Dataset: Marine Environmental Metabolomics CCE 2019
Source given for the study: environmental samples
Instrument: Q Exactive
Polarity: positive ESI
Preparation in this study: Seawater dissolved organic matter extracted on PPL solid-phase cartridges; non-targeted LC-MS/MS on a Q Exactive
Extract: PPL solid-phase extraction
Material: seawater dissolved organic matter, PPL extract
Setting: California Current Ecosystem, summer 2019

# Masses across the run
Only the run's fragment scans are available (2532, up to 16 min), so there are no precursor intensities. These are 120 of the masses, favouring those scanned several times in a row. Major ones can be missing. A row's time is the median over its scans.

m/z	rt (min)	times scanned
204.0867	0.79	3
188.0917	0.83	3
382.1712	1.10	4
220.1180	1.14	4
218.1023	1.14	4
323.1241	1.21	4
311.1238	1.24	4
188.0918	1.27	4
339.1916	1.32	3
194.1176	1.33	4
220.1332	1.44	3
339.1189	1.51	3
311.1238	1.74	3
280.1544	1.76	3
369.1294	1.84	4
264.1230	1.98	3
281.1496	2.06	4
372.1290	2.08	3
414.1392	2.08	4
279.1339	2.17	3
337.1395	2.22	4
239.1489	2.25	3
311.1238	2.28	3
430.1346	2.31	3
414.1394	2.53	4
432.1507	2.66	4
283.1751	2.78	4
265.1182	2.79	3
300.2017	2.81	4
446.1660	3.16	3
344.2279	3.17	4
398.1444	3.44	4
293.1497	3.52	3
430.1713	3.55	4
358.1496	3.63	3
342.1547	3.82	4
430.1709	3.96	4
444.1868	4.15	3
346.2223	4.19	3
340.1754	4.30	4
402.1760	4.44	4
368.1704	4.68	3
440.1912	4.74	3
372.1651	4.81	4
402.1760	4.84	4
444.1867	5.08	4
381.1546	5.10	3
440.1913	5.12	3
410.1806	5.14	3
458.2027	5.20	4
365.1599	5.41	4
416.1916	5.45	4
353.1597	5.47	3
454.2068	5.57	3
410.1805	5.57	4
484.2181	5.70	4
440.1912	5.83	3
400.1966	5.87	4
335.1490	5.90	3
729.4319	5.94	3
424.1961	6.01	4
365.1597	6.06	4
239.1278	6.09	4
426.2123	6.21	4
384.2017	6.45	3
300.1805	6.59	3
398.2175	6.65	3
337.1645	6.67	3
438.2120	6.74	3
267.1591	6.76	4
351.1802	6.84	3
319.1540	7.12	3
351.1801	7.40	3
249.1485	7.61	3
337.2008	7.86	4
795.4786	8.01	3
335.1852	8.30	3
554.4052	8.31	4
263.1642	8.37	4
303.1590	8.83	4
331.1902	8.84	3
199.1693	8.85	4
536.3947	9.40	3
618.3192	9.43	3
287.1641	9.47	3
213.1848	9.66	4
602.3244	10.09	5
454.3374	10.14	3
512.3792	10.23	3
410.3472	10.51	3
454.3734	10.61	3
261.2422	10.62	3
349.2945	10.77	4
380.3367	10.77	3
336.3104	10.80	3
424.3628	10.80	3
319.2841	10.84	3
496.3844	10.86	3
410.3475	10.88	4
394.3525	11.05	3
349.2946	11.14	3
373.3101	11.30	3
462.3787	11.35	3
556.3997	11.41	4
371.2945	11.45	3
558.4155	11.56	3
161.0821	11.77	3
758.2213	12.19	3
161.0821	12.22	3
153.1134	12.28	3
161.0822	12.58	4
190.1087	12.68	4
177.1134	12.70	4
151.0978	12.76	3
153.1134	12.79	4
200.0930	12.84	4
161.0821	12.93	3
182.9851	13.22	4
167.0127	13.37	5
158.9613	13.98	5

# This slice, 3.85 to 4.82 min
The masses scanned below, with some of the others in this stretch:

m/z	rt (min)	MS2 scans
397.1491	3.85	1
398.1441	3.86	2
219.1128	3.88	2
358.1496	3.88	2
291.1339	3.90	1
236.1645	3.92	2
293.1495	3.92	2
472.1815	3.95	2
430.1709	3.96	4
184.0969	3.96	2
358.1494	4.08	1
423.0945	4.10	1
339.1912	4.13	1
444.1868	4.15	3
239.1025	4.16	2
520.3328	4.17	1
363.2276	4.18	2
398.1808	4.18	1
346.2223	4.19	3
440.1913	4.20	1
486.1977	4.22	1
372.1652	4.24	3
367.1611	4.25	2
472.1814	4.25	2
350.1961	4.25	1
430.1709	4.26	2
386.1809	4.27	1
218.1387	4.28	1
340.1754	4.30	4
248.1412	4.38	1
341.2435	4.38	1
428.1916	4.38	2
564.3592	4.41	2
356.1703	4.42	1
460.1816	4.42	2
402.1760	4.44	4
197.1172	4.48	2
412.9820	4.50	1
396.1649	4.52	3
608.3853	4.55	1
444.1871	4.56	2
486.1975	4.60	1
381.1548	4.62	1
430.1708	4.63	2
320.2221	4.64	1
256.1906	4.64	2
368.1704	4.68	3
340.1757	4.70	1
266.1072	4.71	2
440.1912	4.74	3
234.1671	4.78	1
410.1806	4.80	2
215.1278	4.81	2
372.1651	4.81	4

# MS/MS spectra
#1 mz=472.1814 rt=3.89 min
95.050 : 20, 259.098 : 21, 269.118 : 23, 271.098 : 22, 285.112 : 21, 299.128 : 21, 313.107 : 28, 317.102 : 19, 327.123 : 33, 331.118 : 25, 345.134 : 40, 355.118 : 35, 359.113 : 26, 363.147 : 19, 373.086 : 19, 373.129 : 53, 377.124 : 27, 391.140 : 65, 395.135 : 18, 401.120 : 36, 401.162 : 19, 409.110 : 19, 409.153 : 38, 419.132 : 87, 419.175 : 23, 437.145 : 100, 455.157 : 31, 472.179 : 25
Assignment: Ion C21H30NO11+, likely [M+NH4]+ of C21H26O11; structure open. Confidence 0.97.

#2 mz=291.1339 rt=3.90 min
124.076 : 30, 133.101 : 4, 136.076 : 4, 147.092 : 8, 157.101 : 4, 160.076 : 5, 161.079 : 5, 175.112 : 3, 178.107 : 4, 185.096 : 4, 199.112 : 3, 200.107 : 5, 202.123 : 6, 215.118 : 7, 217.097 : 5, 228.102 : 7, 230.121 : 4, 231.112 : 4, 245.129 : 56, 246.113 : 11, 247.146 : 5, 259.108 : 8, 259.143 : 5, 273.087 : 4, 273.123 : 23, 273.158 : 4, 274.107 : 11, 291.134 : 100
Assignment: The ion is C15H19N2O4+. Confidence 1.00.

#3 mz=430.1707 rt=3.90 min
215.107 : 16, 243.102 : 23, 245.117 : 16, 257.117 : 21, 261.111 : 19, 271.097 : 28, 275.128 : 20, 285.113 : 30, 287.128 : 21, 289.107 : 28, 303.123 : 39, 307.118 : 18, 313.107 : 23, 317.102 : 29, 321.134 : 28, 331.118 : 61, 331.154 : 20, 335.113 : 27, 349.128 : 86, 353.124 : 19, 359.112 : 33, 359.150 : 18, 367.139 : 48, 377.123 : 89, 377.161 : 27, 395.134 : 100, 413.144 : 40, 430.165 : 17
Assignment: Ion C19H28NO10+, likely [M+NH4]+ of C19H24O10; structure open. Confidence 0.97.

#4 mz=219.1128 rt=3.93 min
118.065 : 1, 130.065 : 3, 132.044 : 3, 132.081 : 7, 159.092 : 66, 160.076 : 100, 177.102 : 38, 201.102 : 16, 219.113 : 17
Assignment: Ion C12H15N2O2+, likely [M+H]+ of C12H14N2O2; structure open. Confidence 1.00. Likely class: Indoles and derivatives.
Candidates for C12H14N2O2 [M+H]+, with the chance of each: N-Acetylserotonin, CC(=O)NCCc1c[nH]c2ccc(O)cc12: 0.11 | 3a-acetoxyl-1,2,3,3a,8,8a-hexahydropyrrolo-[2,3-b]indol, CC(=O)OC12CCNC1Nc1ccccc12: 0.03 | none of these: 0.86

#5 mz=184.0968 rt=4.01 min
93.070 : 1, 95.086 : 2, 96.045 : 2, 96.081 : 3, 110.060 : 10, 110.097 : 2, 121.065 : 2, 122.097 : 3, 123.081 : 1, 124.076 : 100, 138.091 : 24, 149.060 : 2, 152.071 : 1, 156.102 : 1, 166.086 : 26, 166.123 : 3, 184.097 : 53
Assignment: The ion is C9H14NO3+. Confidence 1.00.

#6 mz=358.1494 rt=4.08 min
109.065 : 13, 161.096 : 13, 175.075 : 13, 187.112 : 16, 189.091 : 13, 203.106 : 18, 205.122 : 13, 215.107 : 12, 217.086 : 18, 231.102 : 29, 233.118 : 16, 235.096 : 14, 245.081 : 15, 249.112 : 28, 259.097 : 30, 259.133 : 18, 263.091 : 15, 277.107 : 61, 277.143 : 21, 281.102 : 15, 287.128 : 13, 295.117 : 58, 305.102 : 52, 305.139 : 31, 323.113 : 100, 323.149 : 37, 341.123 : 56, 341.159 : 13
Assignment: Ion C16H24NO8+, likely [M+NH4]+ of C16H20O8; structure open. Confidence 0.96.

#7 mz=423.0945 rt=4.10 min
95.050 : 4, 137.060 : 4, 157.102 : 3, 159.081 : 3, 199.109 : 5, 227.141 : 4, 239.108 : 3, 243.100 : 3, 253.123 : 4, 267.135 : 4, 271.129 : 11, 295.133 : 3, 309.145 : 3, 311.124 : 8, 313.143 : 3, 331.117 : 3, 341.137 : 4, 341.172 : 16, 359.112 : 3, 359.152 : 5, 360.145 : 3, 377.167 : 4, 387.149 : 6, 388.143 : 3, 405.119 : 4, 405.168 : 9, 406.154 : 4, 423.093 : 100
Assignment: Small ions: 159.081 C11H11O+, 157.102 C12H13+, 95.050 C6H7O+.

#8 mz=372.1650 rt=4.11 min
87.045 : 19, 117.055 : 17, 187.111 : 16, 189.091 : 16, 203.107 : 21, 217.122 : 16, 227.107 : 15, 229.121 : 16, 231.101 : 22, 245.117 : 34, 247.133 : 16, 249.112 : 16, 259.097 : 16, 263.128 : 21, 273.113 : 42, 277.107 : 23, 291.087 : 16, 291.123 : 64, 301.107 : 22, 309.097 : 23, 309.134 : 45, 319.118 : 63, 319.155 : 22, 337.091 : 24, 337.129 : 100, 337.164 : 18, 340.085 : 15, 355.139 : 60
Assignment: Ion C17H26NO8+, likely [M+NH4]+ of C17H22O8; structure open. Confidence 0.96.

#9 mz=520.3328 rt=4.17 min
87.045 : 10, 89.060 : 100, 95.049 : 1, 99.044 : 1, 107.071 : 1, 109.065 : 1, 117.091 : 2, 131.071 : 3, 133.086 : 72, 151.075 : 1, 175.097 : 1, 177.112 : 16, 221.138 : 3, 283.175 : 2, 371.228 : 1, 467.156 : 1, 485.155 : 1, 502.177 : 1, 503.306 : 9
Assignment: Neutral formula C22H46O12 ([M+NH4]+); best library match undecaethylene glycol, SMILES OCCOCCOCCOCCOCCOCCOCCOCCOCCOCCOCCO. (Organic oxygen compounds > Organooxygen compounds)

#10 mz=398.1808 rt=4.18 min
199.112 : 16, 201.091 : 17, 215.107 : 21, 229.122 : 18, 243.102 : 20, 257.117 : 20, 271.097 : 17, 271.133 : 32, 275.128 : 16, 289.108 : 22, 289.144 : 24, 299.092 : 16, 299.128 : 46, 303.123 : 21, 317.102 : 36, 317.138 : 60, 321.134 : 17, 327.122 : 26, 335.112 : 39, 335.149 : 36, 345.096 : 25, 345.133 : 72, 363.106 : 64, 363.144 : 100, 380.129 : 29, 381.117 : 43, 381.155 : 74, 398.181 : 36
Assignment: Ion C19H28NO8+, likely [M+NH4]+ of C19H24O8; structure open. Confidence 0.99.

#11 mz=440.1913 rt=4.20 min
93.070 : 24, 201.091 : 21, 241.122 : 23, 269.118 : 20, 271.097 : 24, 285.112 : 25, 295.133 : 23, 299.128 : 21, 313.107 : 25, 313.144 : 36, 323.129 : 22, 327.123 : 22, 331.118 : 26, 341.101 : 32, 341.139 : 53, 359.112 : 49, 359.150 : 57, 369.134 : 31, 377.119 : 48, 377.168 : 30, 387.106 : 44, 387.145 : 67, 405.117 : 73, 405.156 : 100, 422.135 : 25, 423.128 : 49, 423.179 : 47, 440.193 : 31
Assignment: The ion is C21H30NO9+. Confidence 0.99.

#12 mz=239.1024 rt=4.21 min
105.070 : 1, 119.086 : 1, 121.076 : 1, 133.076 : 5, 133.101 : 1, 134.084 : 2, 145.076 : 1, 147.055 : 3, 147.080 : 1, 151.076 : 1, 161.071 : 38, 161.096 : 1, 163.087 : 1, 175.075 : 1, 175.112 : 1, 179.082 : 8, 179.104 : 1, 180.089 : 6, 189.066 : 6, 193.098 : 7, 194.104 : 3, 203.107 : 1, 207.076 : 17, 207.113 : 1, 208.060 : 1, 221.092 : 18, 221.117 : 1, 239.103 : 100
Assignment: Ion C11H15N2O4+, likely [M+H]+ of C11H14N2O4; structure open. Confidence 0.99.
Candidates for C11H14N2O4 [M+H]+, with the chance of each: 3-[5-(3-methoxy-3-oxopropyl)pyrazin-2-yl]propanoic acid, COC(=O)CCc1cnc(CCC(=O)O)cn1: 0.18 | none of these: 0.82

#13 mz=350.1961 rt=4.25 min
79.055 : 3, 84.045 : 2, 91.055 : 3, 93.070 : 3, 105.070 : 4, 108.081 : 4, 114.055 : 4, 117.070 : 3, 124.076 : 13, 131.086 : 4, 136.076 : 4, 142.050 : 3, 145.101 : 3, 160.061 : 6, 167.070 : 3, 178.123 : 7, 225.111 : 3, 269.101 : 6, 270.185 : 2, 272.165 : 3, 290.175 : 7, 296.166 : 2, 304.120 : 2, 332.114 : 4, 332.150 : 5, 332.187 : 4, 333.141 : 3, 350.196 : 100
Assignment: The ion is C19H28NO5+. Confidence 0.98.

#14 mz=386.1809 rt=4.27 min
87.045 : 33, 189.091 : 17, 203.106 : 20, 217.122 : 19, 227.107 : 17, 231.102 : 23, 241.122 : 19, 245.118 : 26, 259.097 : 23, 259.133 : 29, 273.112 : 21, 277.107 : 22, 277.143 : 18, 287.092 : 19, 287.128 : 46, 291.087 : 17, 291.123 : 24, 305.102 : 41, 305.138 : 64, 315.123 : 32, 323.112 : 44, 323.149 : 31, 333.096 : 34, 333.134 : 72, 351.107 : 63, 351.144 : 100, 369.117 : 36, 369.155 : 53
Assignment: Ion C18H28NO8+, likely [M+NH4]+ of C18H24O8; structure open. Confidence 1.00.

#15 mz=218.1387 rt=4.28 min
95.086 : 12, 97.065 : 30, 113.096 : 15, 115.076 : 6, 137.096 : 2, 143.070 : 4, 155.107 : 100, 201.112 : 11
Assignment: The ion is C10H20NO4+. Confidence 1.00.

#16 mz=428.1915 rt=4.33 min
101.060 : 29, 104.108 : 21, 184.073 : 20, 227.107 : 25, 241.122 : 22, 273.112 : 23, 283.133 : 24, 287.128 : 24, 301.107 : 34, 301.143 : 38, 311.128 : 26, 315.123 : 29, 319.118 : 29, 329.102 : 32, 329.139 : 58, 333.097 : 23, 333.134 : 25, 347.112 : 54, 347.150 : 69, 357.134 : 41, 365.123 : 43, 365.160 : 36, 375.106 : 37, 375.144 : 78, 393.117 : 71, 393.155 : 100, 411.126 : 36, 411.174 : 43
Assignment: The ion is C20H30NO9+. Confidence 1.00.

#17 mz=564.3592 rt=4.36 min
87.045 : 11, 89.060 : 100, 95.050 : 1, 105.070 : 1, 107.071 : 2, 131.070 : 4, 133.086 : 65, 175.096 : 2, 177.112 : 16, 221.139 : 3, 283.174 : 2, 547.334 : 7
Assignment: Putatively dodecaethylene glycol (C24H50O13, [M+NH4]+): OCCOCCOCCOCCOCCOCCOCCOCCOCCOCCOCCOCCO. Compound class: Organic oxygen compounds / Organooxygen compounds.

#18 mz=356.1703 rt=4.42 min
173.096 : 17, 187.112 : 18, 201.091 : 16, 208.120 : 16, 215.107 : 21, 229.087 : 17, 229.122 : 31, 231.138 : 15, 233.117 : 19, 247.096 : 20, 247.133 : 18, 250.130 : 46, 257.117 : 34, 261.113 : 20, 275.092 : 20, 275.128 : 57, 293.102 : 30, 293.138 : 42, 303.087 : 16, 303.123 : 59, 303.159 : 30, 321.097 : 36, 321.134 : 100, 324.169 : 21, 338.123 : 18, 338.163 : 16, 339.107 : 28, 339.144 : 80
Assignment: The ion is C17H26NO7+. Confidence 1.00.

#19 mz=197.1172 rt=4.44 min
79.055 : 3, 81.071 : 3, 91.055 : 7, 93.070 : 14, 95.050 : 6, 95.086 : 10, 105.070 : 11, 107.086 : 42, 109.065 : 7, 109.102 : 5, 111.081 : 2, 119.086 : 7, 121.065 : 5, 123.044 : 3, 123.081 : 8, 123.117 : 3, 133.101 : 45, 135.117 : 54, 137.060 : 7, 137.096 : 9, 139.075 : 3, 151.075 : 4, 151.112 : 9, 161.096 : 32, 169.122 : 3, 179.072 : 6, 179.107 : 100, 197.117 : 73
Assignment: [M+H]+ of Loliolide (C11H16O3); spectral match. CC1(C)CC(O)CC2(C)OC(=O)C=C12. (Organoheterocyclic compounds / Benzofurans)

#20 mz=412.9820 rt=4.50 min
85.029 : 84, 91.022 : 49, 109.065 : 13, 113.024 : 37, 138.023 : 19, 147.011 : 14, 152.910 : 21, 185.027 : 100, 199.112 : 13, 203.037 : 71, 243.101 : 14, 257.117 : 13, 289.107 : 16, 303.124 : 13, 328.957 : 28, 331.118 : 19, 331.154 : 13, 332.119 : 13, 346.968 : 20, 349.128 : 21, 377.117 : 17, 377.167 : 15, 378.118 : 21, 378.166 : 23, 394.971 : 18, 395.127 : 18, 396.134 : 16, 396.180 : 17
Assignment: Small ions: 113.024 C5H5O3+, 109.065 C7H9O+, 85.029 C4H5O2+.

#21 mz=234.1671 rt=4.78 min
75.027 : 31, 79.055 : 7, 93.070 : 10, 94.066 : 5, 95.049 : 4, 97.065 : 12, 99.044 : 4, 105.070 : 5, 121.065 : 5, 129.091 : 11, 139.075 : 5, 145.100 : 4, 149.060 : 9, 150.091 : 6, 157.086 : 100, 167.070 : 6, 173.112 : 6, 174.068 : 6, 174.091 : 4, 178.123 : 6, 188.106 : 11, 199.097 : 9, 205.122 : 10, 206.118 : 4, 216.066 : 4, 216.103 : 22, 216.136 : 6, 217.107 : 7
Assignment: No annotation.

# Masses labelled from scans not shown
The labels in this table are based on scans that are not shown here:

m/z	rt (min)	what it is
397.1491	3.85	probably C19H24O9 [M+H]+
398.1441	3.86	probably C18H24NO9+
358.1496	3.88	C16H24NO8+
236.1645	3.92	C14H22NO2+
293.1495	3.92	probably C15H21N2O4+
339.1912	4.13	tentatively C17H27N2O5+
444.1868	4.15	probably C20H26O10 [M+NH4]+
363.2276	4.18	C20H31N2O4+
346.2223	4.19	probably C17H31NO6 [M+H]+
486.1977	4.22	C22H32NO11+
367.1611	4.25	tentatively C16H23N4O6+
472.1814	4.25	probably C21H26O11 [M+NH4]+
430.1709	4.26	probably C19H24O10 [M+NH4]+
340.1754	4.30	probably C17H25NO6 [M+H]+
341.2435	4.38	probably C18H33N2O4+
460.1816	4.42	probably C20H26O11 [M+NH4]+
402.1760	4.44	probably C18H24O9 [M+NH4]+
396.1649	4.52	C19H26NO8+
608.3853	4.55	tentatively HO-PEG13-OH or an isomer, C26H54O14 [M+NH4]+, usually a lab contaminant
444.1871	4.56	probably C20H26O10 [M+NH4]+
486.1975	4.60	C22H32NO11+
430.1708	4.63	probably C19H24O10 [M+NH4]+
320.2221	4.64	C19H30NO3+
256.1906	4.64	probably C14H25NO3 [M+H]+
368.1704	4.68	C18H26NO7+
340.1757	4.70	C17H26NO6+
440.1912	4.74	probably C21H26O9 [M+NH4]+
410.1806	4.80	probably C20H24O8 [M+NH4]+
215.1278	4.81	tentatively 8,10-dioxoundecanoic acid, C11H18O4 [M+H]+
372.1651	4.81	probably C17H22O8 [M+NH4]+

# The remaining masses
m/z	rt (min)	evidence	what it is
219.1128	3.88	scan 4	probably C12H14N2O2 [M+H]+
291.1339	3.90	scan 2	C15H19N2O4+
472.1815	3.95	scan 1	probably C21H26O11 [M+NH4]+
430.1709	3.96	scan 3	probably C19H24O10 [M+NH4]+
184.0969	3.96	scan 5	C9H14NO3+
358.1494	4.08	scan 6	probably C16H20O8 [M+NH4]+
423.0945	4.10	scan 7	unknown
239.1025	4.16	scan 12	probably C11H14N2O4 [M+H]+
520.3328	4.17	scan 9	putatively undecaethylene glycol, C22H46O12 [M+NH4]+, usually a lab contaminant
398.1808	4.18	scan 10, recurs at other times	probably C19H24O8 [M+NH4]+ (perhaps background, or a peak's tail)
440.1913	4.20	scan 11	C21H30NO9+
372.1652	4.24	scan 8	probably C17H22O8 [M+NH4]+
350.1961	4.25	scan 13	C19H28NO5+
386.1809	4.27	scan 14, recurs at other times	probably C18H24O8 [M+NH4]+ (perhaps background, or a peak's tail)
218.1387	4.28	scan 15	C10H20NO4+
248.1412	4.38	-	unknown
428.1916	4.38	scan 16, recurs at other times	C20H30NO9+ (perhaps background, or a peak's tail)
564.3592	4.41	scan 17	putatively dodecaethylene glycol, C24H50O13 [M+NH4]+, usually a lab contaminant
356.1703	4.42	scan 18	C17H26NO7+
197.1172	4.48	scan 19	putatively Loliolide, C11H16O3 [M+H]+
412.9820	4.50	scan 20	unknown
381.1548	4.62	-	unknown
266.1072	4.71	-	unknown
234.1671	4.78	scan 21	unknown